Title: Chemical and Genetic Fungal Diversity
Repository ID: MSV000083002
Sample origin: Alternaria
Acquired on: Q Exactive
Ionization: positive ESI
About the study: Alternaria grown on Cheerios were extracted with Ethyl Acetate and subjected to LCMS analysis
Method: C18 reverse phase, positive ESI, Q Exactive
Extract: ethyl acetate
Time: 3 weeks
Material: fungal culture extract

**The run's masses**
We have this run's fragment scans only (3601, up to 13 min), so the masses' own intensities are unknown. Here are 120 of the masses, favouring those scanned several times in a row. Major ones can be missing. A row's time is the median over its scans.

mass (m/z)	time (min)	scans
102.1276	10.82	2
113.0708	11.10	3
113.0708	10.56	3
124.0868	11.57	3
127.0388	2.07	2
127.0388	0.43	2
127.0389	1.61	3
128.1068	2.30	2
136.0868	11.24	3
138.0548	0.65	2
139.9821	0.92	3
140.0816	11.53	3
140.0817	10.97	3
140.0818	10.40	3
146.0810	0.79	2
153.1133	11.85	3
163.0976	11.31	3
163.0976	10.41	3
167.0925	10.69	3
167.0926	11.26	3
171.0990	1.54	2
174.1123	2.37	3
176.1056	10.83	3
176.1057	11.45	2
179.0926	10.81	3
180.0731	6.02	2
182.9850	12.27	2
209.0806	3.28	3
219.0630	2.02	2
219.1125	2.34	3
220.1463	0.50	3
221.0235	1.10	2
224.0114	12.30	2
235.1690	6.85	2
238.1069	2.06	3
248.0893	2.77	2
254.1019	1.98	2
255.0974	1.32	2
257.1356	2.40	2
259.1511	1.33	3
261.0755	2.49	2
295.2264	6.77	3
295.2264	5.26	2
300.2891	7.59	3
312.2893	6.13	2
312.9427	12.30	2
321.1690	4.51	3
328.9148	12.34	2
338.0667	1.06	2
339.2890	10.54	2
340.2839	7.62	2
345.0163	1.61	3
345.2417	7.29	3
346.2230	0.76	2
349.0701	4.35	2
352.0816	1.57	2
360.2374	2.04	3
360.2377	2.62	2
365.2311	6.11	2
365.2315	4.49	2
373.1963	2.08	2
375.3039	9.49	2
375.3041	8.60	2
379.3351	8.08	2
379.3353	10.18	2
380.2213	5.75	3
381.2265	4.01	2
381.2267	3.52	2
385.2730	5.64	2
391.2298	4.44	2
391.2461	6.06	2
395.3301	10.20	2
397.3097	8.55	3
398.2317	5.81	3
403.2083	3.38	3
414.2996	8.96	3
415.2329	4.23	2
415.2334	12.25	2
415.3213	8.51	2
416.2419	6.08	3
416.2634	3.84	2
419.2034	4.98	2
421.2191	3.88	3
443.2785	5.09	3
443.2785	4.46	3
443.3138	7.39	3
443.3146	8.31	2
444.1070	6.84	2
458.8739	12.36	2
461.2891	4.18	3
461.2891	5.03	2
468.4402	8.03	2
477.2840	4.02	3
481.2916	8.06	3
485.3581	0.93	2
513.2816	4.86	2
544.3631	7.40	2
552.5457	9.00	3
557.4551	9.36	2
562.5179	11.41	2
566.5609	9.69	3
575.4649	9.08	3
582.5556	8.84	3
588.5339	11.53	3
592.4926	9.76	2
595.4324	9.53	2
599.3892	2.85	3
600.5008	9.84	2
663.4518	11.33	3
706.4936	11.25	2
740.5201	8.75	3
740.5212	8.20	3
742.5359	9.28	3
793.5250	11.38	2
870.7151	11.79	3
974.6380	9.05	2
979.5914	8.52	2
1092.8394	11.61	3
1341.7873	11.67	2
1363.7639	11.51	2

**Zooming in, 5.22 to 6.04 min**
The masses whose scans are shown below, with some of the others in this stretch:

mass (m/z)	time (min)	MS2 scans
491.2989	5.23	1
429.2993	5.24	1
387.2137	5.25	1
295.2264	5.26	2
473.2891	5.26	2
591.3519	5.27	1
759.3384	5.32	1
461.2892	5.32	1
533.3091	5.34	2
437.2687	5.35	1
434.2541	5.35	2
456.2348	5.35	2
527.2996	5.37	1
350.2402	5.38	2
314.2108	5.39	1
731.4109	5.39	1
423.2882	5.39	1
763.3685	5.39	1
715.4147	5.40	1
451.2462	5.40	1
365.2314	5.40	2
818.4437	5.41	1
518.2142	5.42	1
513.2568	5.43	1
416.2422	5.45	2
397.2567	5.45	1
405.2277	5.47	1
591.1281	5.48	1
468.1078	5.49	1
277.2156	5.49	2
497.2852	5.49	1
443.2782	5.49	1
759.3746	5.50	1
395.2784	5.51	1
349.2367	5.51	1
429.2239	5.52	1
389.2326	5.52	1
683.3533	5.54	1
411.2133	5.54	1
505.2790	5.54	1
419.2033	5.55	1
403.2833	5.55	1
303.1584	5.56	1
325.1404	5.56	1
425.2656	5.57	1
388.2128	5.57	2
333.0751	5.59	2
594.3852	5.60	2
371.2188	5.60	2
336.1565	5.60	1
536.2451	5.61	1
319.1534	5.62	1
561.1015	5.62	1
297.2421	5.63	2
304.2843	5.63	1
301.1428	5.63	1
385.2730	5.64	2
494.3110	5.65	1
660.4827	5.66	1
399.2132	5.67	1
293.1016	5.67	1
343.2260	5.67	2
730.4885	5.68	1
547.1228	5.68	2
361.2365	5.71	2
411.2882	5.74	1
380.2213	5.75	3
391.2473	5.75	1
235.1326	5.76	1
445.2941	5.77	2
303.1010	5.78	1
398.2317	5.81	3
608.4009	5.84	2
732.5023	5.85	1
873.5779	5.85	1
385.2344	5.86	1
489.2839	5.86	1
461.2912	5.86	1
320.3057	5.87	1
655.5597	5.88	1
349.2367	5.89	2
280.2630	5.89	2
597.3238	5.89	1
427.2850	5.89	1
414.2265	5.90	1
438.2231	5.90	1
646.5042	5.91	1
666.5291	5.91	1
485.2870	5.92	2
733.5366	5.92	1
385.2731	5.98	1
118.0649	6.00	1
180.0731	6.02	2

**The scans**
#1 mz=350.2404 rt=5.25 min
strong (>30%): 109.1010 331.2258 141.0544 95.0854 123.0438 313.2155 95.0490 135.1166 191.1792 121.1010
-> Ion formula probably C21H33O4+. The selected precursor is its M+1 isotope peak. Confidence 0.84.

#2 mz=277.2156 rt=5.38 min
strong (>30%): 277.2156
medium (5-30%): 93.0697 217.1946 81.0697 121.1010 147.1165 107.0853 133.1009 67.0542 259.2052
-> Mass differences fit H2O to 259.2052, C2H4O2 to 217.1946. Small ions: 147.1165 C11H15+, 133.1009 C10H13+, 107.0853 C8H11+, 93.0697 C7H9+, 81.0697 C6H9+, 67.0542 C5H7+.

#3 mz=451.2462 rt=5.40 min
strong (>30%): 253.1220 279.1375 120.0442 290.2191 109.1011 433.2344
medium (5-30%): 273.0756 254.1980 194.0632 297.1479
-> Ion formula probably C28H35O5+. Confidence 0.63.
Annotated peaks:
- m/z 109.1011 C8H13+
- m/z 253.1220 C17H17O2+
- m/z 273.0756 C15H13O5+
- m/z 279.1375 C19H19O2+
- m/z 297.1479 C19H21O3+

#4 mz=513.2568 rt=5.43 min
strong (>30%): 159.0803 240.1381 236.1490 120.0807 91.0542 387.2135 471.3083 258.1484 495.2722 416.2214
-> Small ions: 120.0807 C8H10N+, 91.0542 C7H7+.

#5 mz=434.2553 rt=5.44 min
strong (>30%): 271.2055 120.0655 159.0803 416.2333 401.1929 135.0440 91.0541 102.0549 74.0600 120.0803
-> Small ions: 120.0803 C8H10N+, 120.0655 C4H10NO3+, 102.0549 C4H8NO2+, 91.0541 C7H7+, 74.0600 C3H8NO+.

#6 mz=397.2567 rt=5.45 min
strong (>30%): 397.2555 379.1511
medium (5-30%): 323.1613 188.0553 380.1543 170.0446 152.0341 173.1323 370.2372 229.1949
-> Small ions: 173.1323 C13H17+, 170.0446 C7H8NO4+.

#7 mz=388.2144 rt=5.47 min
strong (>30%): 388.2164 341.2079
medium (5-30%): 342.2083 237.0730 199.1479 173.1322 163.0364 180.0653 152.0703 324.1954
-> Mass differences fit CH2O2 to 342.2083. Small ions: 173.1322 C13H17+, 152.0703 C8H10NO2+.

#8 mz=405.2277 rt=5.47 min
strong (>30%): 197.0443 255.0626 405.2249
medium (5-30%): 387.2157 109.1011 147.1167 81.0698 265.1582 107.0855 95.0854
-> C23H33O6+; most likely C23H32O6 as [M+H]+. No structure assigned. Confidence 0.85.
Annotated peaks:
- m/z 81.0698 C6H9+
- m/z 95.0854 C7H11+
- m/z 107.0855 C8H11+
- m/z 109.1011 C8H13+
- m/z 147.1167 C11H15+
- m/z 197.0443 C9H9O5+
- m/z 387.2157 C23H31O5+
- m/z 405.2249 precursor

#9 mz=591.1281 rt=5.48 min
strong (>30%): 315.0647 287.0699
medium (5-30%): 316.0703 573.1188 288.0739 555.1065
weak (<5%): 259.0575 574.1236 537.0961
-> Ion formula probably C34H23O10+. Confidence 0.74.
Annotated peaks:
- m/z 287.0699 C19H11O3+
- m/z 315.0647 C20H11O4+
- m/z 555.1065 C34H19O8+
- m/z 573.1188 C34H21O9+

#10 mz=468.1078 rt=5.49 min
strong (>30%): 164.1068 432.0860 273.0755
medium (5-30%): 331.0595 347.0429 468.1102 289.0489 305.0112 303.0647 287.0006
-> Ion formula probably C27H18NO7+. This scan alone may not settle the call.

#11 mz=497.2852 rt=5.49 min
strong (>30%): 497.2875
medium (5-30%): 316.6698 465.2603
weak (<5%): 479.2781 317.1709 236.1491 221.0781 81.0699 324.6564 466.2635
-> Ion formula probably C28H42NaO6+. This scan alone may not settle the call.

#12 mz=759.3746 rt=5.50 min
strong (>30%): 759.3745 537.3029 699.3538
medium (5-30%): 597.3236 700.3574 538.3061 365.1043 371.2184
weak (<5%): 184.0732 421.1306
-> Mass differences fit C2H4O2 to 699.3538, C6H10O5 to 597.3236.

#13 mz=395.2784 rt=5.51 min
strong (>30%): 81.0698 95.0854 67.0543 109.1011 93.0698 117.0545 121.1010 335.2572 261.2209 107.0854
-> C23H39O5+; most likely C23H38O5 as [M+H]+. No structure assigned. Confidence 0.91. Class: Glycerolipids.
Annotated peaks:
- m/z 67.0543 C5H7+
- m/z 81.0698 C6H9+
- m/z 93.0698 C7H9+
- m/z 95.0854 C7H11+
- m/z 107.0854 C8H11+
- m/z 109.1011 C8H13+
- m/z 117.0545 C5H9O3+
- m/z 261.2209 C18H29O+
- m/z 335.2572 C21H35O3+

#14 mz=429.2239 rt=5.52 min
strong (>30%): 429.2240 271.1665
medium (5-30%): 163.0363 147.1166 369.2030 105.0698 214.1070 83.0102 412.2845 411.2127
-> C23H34NaO6+; most likely C23H34O6 as [M+Na]+. No structure assigned. Confidence 0.81.
Annotated peaks:
- m/z 83.0102 C2H4NaO2+
- m/z 105.0698 C8H9+
- m/z 147.1166 C11H15+
- m/z 163.0363 C7H8NaO3+
- m/z 271.1665 C16H24NaO2+
- m/z 369.2030 C21H30NaO4+
- m/z 411.2127 C23H32NaO5+
- m/z 429.2240 precursor

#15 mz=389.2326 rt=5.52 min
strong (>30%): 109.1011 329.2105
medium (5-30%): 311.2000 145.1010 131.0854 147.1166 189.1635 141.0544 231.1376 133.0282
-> C23H33O5+; most likely C23H32O5 as [M+H]+. No structure assigned. Confidence 0.88. Class: Prenol lipids.
Ranked candidates for C23H32O5 [M+H]+:
- 0.11 Tricycloalternarene b, CC(=O)OCC(C)=CCCC(C)C1=CCC2(C)OC3=C(CC12)C(=O)C(O)CC3
- 0.04 CC(=O)OC(C)(C)C=CCC(C)C1=CCC2(C)OC3=C(CC12)C(=O)C(O)CC3 (in silico)
- 0.04 CC(=O)OCC(C)=CCCC(C)C1=CCC2(C)OC3=C(CC12)C(=O)CCC3O (in silico)
- 0.81 other
Annotated peaks:
- m/z 109.1011 C8H13+
- m/z 131.0854 C10H11+
- m/z 133.0282 C8H5O2+
- m/z 141.0544 C7H9O3+
- m/z 145.1010 C11H13+
- m/z 147.1166 C11H15+
- m/z 189.1635 C14H21+
- m/z 231.1376 C15H19O2+
- m/z 311.2000 C21H27O2+
- m/z 329.2105 C21H29O3+

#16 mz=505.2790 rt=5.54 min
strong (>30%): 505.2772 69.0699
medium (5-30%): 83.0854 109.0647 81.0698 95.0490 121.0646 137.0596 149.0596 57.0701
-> Ion formula probably C28H41O8+. Confidence 0.63.
Annotated peaks:
- m/z 57.0701 C4H9+
- m/z 69.0699 C5H9+
- m/z 81.0698 C6H9+
- m/z 83.0854 C6H11+
- m/z 95.0490 C6H7O+
- m/z 109.0647 C7H9O+
- m/z 121.0646 C8H9O+
- m/z 137.0596 C8H9O2+
- m/z 149.0596 C9H9O2+
- m/z 505.2772 precursor

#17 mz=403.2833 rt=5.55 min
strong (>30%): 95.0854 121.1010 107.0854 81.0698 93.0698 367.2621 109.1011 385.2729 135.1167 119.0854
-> Tentatively terpestacin, CC1=CCC2(C)C(=O)C(O)=C(C(C)CO)C2CC=C(C)C(O)CCC(C)=CCC1 (C25H38O4, [M+H]+). Confidence 0.51.
Ranked candidates for C25H38O4 [M+H]+:
- 0.51 terpestacin, CC1=CCC2(C)C(=O)C(O)=C(C(C)CO)C2CC=C(C)C(O)CCC(C)=CCC1
- 0.49 other
Annotated peaks:
- m/z 81.0698 C6H9+
- m/z 93.0698 C7H9+
- m/z 95.0854 C7H11+
- m/z 107.0854 C8H11+
- m/z 109.1011 C8H13+
- m/z 119.0854 C9H11+
- m/z 135.1167 C10H15+
- m/z 367.2621 C25H35O2+
- m/z 385.2729 C25H37O3+

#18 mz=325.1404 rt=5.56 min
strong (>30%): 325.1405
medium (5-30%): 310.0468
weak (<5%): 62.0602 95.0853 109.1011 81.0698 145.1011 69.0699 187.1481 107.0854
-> C18H22NaO4+; most likely C18H22O4 as [M+Na]+. No structure assigned. This ion alone may not settle the call. Confidence 0.88.
Annotated peaks:
- m/z 69.0699 C5H9+
- m/z 81.0698 C6H9+
- m/z 95.0853 C7H11+
- m/z 107.0854 C8H11+
- m/z 109.1011 C8H13+
- m/z 145.1011 C11H13+
- m/z 187.1481 C14H19+
- m/z 325.1405 precursor

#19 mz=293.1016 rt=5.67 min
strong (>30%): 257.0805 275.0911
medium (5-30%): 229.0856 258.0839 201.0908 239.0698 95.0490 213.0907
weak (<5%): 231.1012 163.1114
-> [M+H]+ of C15H16O6. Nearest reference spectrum Altenuene, COc1cc(O)c2c(c1)C1=CC(O)C(O)CC1(C)OC2=O; the fit is partial, so an isomer is as likely. Belongs to Benzopyrans.
Annotated peaks:
- m/z 201.0908 C13H13O2+
- m/z 213.0907 C14H13O2+
- m/z 229.0856 C14H13O3+
- m/z 231.1012 C14H15O3+
- m/z 239.0698 C15H11O3+
- m/z 257.0805 C15H13O4+
- m/z 275.0911 C15H15O5+

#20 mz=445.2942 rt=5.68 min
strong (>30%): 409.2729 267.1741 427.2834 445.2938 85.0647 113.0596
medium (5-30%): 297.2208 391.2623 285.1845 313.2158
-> The ion is C27H41O5+. Confidence 1.00.
Annotated peaks:
- m/z 85.0647 C5H9O+
- m/z 113.0596 C6H9O2+
- m/z 267.1741 C19H23O+
- m/z 285.1845 C19H25O2+
- m/z 297.2208 C21H29O+
- m/z 313.2158 C21H29O2+
- m/z 391.2623 C27H35O2+
- m/z 409.2729 C27H37O3+
- m/z 427.2834 C27H39O4+
- m/z 445.2938 precursor

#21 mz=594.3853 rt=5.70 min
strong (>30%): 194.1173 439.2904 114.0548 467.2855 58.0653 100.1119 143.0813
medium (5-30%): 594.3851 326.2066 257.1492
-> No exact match. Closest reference: cyclo[N(Me)Ala-bAla-D-OLeu-Pro-Ile-N(Me)Ile], CCC(C)C1NC(=O)C2CCCN2C(=O)C(CC(C)C)OC(=O)CCNC(=O)C(C)N(C)C(=O)C(C(C)CC)N(C)C1=O ([M+H]+ 608.4018), shifted by -14.0157 (-CH2). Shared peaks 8, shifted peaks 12. Formula C30H51N5O7, [M+H]+. The link is tentative.
Annotated peaks:
- m/z 58.0653 C3H8N+
- m/z 100.1119 C6H14N+
- m/z 114.0548 C5H8NO2+
- m/z 143.0813 C6H11N2O2+
- m/z 194.1173 C11H16NO2+
- m/z 257.1492 C12H21N2O4+
- m/z 326.2066 C16H28N3O4+
- m/z 439.2904 C22H39N4O5+
- m/z 467.2855 C23H39N4O6+
- m/z 594.3851 precursor

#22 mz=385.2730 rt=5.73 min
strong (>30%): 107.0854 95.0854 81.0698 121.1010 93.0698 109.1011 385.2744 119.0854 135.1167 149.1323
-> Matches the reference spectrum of terpestacin. Formula C25H38O4, ion [M+H-H2O]+, structure CC1=CCC2(C)C(=O)C(O)=C(C(C)CO)C2CC=C(C)C(O)CCC(C)=CCC1. (Organic oxygen compounds > Organooxygen compounds).
Annotated peaks:
- m/z 81.0698 C6H9+
- m/z 93.0698 C7H9+
- m/z 95.0854 C7H11+
- m/z 107.0854 C8H11+
- m/z 109.1011 C8H13+
- m/z 119.0854 C9H11+
- m/z 135.1167 C10H15+
- m/z 149.1323 C11H17+
- m/z 385.2744 precursor

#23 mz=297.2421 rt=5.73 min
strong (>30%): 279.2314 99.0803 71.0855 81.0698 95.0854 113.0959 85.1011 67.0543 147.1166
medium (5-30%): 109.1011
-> The ion is C18H33O3+. Confidence 1.00.
Annotated peaks:
- m/z 67.0543 C5H7+
- m/z 71.0855 C5H11+
- m/z 81.0698 C6H9+
- m/z 85.1011 C6H13+
- m/z 95.0854 C7H11+
- m/z 99.0803 C6H11O+
- m/z 109.1011 C8H13+
- m/z 113.0959 C7H13O+
- m/z 147.1166 C11H15+
- m/z 279.2314 C18H31O2+

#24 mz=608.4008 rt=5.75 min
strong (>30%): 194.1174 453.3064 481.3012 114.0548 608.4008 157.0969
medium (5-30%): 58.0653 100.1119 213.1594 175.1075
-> C31H54N5O7+; most likely C31H53N5O7 as [M+H]+. No structure assigned. Confidence 1.00. Class: Peptidomimetics.
Ranked candidates for C31H53N5O7 [M+H]+:
- 0.07 CCC(C)C1NC(=O)C2CCCN2C(=O)C(C(C)CC)OC(=O)CCNC(=O)C(C)N(C)C(=O)C(C(C)CC)N(C)C1=O
- 0.06 CCC(C)C1N=C(O)C2CCCN2C(=O)C(CC(C)C)OC(=O)CCN=C(O)C(C)N(C)C(=O)C(C(C)CC)N(C)C1=O
- 0.87 other
Annotated peaks:
- m/z 58.0653 C3H8N+
- m/z 100.1119 C6H14N+
- m/z 114.0548 C5H8NO2+
- m/z 157.0969 C7H13N2O2+
- m/z 175.1075 C7H15N2O3+
- m/z 194.1174 C11H16NO2+
- m/z 213.1594 C11H21N2O2+
- m/z 453.3064 C23H41N4O5+
- m/z 481.3012 C24H41N4O6+
- m/z 608.4008 precursor

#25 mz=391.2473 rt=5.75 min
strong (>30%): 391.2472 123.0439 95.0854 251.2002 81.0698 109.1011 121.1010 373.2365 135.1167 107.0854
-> The ion is C23H35O5+. Confidence 1.00. Class: Prenol lipids.
Annotated peaks:
- m/z 81.0698 C6H9+
- m/z 95.0854 C7H11+
- m/z 107.0854 C8H11+
- m/z 109.1011 C8H13+
- m/z 123.0439 C7H7O2+
- m/z 135.1167 C10H15+
- m/z 251.2002 C16H27O2+
- m/z 373.2365 C23H33O4+
- m/z 391.2472 precursor

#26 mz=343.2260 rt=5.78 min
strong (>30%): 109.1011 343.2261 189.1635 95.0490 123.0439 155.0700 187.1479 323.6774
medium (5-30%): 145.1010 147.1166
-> The ion is C22H31O3+. Confidence 1.00. Class: Prenol lipids.
Annotated peaks:
- m/z 95.0490 C6H7O+
- m/z 109.1011 C8H13+
- m/z 123.0439 C7H7O2+
- m/z 145.1010 C11H13+
- m/z 147.1166 C11H15+
- m/z 155.0700 C8H11O3+
- m/z 187.1479 C14H19+
- m/z 189.1635 C14H21+
- m/z 343.2261 precursor

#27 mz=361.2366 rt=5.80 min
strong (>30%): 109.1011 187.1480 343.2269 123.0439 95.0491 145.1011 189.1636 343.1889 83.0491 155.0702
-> The ion is C22H33O4+. Confidence 1.00. Class: Prenol lipids.
Annotated peaks:
- m/z 83.0491 C5H7O+
- m/z 95.0491 C6H7O+
- m/z 109.1011 C8H13+
- m/z 123.0439 C7H7O2+
- m/z 145.1011 C11H13+
- m/z 155.0702 C8H11O3+
- m/z 187.1480 C14H19+
- m/z 189.1636 C14H21+
- m/z 343.2269 C22H31O3+

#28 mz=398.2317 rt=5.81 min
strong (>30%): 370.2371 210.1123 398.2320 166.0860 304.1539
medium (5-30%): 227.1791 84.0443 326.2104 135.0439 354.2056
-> C24H32NO4+; most likely C24H31NO4 as [M+H]+. No structure assigned. Confidence 0.95.
Ranked candidates for C24H31NO4 [M+H]+:
- 0.10 Altercrasin E, CC=CC1C=C2C=CC3CC(C)CCC3C2(C)C(=O)C12C(=O)NC(C(C)O)C2=O
- 0.10 CC=CC=CC1C=CC2CC(C)C=CC2C1(C)C(O)=C1C(=O)NC(C(C)O)C1=O (in silico)
- 0.80 other
Annotated peaks:
- m/z 84.0443 C4H6NO+
- m/z 135.0439 C8H7O2+
- m/z 166.0860 C9H12NO2+
- m/z 210.1123 C11H16NO3+
- m/z 227.1791 C17H23+
- m/z 304.1539 C17H22NO4+
- m/z 326.2104 C21H28NO2+
- m/z 354.2056 C22H28NO3+
- m/z 370.2371 C23H32NO3+
- m/z 398.2320 precursor

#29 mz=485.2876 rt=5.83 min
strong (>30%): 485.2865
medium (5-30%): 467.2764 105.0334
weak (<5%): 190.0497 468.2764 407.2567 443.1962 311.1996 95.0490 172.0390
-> C27H42NaO6+; most likely C27H42O6 as [M+Na]+. No structure assigned. Confidence 0.94. Class: Steroids and steroid derivatives.
Annotated peaks:
- m/z 95.0490 C6H7O+
- m/z 105.0334 C7H5O+
- m/z 311.1996 C21H27O2+
- m/z 407.2567 C27H35O3+
- m/z 467.2764 C27H40NaO5+
- m/z 485.2865 precursor

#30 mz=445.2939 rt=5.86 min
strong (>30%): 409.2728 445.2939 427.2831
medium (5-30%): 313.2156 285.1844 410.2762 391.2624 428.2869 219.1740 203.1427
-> The ion is C27H41O5+. Confidence 1.00.
Annotated peaks:
- m/z 203.1427 C14H19O+
- m/z 219.1740 C15H23O+
- m/z 285.1844 C19H25O2+
- m/z 313.2156 C21H29O2+
- m/z 391.2624 C27H35O2+
- m/z 409.2728 C27H37O3+
- m/z 427.2831 C27H39O4+
- m/z 445.2939 precursor

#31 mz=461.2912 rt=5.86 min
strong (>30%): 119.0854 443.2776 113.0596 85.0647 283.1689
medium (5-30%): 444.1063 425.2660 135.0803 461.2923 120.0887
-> Small ions: 135.0803 C9H11O+, 119.0854 C9H11+, 113.0596 C6H9O2+, 85.0647 C5H9O+.

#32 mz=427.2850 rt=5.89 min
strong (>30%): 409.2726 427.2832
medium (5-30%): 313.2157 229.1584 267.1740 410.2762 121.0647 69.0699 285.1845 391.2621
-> The ion is C27H39O4+. Confidence 1.00.
Annotated peaks:
- m/z 69.0699 C5H9+
- m/z 121.0647 C8H9O+
- m/z 229.1584 C16H21O+
- m/z 267.1740 C19H23O+
- m/z 285.1845 C19H25O2+
- m/z 313.2157 C21H29O2+
- m/z 391.2621 C27H35O2+
- m/z 409.2726 C27H37O3+
- m/z 427.2832 precursor

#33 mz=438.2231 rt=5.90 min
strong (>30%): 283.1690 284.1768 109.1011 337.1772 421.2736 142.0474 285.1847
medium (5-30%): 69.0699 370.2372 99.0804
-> Candidate ion formulas, none certain: C21H32N3O7+ 0.45. Small ions: 109.1011 C8H13+, 99.0804 C6H11O+, 69.0699 C5H9+.

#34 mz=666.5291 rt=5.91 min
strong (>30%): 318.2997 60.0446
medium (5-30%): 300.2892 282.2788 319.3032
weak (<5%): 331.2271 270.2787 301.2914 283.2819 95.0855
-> Candidate ion formulas, none certain: C39H72NO7+ 0.84. Assuming C39H72NO7+: fragment formulas: 318.2997 C18H40NO3+, 300.2892 C18H38NO2+, 282.2788 C18H36NO+, 60.0446 C2H6NO+.

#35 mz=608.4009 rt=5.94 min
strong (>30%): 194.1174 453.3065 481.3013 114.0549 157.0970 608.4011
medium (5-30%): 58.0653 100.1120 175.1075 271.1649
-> The ion is C31H54N5O7+. Confidence 1.00. Class: Peptidomimetics.
Annotated peaks:
- m/z 58.0653 C3H8N+
- m/z 100.1120 C6H14N+
- m/z 114.0549 C5H8NO2+
- m/z 157.0970 C7H13N2O2+
- m/z 175.1075 C7H15N2O3+
- m/z 194.1174 C11H16NO2+
- m/z 271.1649 C13H23N2O4+
- m/z 453.3065 C23H41N4O5+
- m/z 481.3013 C24H41N4O6+
- m/z 608.4011 precursor

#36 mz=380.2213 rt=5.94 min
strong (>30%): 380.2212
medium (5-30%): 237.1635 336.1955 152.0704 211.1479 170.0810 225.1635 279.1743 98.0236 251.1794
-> The ion is C24H30NO3+. Confidence 0.97.
Annotated peaks:
- m/z 98.0236 C4H4NO2+
- m/z 152.0704 C8H10NO2+
- m/z 170.0810 C8H12NO3+
- m/z 211.1479 C16H19+
- m/z 225.1635 C17H21+
- m/z 237.1635 C18H21+
- m/z 251.1794 C19H23+
- m/z 279.1743 C20H23O+
- m/z 336.1955 C22H26NO2+
- m/z 380.2212 precursor

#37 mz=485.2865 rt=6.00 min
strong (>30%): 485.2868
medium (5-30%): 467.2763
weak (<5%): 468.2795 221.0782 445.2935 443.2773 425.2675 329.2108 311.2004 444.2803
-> C27H42NaO6+; most likely C27H42O6 as [M+Na]+. No structure assigned. Confidence 0.87.
Ranked candidates for C27H42O6 [M+Na]+:
- 0.15 3-dehydroecdysone, CC(C(O)CCC(C)(C)O)C1CCC2(O)C3=CC(=O)C4CC(=O)C(O)CC4(C)C3CCC12C
- 0.07 Podecdysone B, CC(C)(O)CCC(O)C(C)(O)C1CC=C2C3=C(CCC21C)C1(C)CC(O)C(O)CC1C(=O)C3
- 0.06 shidasterone, CC1(C)CCC(C(C)(O)C2CCC3(O)C4=CC(=O)C5CC(O)C(O)CC5(C)C4CCC23C)O1
- 0.72 other
Annotated peaks:
- m/z 221.0782 C10H14NaO4+
- m/z 311.2004 C21H27O2+
- m/z 329.2108 C21H29O3+
- m/z 425.2675 C27H37O4+
- m/z 443.2773 C25H40NaO5+
- m/z 445.2935 C27H41O5+
- m/z 467.2763 C27H40NaO5+
- m/z 485.2868 precursor

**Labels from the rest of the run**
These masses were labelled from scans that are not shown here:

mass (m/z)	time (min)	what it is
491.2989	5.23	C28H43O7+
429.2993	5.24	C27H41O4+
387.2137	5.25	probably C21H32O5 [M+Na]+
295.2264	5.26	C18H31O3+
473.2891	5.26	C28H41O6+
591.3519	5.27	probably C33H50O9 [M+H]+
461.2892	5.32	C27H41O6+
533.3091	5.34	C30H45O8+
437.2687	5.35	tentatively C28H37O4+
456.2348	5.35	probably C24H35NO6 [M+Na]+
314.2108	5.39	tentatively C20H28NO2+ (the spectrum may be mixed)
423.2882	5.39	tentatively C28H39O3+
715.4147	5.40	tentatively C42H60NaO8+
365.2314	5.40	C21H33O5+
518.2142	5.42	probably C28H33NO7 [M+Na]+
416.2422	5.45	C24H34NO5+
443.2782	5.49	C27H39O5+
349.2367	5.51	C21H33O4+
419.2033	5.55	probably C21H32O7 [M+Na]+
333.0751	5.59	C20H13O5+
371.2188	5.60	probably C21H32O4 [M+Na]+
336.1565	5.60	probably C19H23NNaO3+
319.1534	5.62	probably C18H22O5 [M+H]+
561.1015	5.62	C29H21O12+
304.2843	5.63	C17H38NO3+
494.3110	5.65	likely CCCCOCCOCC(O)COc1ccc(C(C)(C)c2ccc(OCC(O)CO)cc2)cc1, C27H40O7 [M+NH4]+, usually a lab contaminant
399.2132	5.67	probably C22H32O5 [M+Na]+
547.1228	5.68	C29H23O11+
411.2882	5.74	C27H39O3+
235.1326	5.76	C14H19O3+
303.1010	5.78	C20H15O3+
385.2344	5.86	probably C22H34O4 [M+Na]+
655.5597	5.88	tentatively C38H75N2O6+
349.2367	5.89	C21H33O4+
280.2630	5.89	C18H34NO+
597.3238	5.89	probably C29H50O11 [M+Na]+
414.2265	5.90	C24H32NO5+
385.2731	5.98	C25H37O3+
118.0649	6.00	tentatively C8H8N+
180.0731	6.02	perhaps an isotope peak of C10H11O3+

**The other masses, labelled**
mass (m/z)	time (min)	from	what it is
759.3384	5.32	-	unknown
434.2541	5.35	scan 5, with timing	probably [M+H]+ of the molecule that gives 456.2348 (C24H35NO6)
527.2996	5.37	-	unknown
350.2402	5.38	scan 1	perhaps an isotope peak of C21H33O4+
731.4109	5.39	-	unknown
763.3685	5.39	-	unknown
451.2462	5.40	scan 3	tentatively C28H35O5+
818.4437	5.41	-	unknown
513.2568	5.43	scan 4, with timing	probably [M+NH4]+ of the molecule that gives 518.2142 (C28H33NO7)
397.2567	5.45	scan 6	unknown
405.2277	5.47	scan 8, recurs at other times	probably C23H32O6 [M+H]+ (perhaps background, or a peak's tail)
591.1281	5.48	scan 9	tentatively C34H23O10+
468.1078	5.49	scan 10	tentatively C27H18NO7+
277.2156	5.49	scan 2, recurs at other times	unknown (perhaps background, or a peak's tail)
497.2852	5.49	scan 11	tentatively C28H42NaO6+
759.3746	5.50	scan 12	unknown
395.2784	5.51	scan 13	probably C23H38O5 [M+H]+
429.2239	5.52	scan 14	probably C23H34O6 [M+Na]+
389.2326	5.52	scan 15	probably C23H32O5 [M+H]+
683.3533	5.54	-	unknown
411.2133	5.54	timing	probably [M+Na]+ of the molecule that gives 389.2326 (C23H32O5)
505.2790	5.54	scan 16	tentatively C28H41O8+
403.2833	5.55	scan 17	tentatively terpestacin, C25H38O4 [M+H]+
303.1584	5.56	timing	probably [M+H]+ of the molecule that gives 325.1404 (C18H22O4)
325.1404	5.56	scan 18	probably C18H22O4 [M+Na]+
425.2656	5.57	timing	probably [M+Na]+ of the molecule that gives 385.2730 (putatively terpestacin)
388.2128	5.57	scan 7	unknown
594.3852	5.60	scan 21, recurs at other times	probably C30H51N5O7 [M+H]+ (perhaps background, or a peak's tail)
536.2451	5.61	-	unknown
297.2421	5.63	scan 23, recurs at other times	C18H33O3+ (perhaps background, or a peak's tail)
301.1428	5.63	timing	probably [M+H-H2O]+ of the molecule that gives 319.1534 (C18H22O5)
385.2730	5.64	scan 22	putatively terpestacin, C25H38O4 [M+H-H2O]+
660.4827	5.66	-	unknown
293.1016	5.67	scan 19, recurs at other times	tentatively Altenuene or an isomer, C15H16O6 [M+H]+ (perhaps background, or a peak's tail)
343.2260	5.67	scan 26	C22H31O3+
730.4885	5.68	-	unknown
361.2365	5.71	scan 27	C22H33O4+
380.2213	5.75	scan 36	C24H30NO3+
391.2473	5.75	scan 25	C23H35O5+
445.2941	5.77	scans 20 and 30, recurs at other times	C27H41O5+ (perhaps background, or a peak's tail)
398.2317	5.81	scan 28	probably C24H31NO4 [M+H]+
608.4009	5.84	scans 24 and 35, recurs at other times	probably C31H53N5O7 [M+H]+ (perhaps background, or a peak's tail)
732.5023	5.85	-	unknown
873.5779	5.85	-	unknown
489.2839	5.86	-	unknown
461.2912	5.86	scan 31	unknown
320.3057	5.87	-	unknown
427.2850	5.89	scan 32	C27H39O4+
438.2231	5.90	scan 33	unknown
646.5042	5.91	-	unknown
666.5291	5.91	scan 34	unknown
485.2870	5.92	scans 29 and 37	probably C27H42O6 [M+Na]+
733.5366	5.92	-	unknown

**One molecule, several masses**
- At 5.35 min, 2 masses probably come from one molecule, C24H35NO6: 456.2348 [M+Na]+ and 434.2541 [M+H]+.
- At 5.42 min, 2 masses probably come from one molecule, C28H33NO7: 518.2142 [M+Na]+ and 513.2568 [M+NH4]+.
- At 5.52 min, 2 masses probably come from one molecule, C23H32O5: 389.2326 [M+H]+ and 411.2133 [M+Na]+.
- At 5.56 min, 2 masses probably come from one molecule, C18H22O4: 325.1404 [M+Na]+ and 303.1584 [M+H]+.
- At 5.62 min, 2 masses probably come from one molecule, C18H22O5: 319.1534 [M+H]+ and 301.1428 [M+H-H2O]+.
- At 5.64 min, 2 masses probably come from one molecule, putatively terpestacin (C25H38O4): 385.2730 [M+H-H2O]+ and 425.2656 [M+Na]+.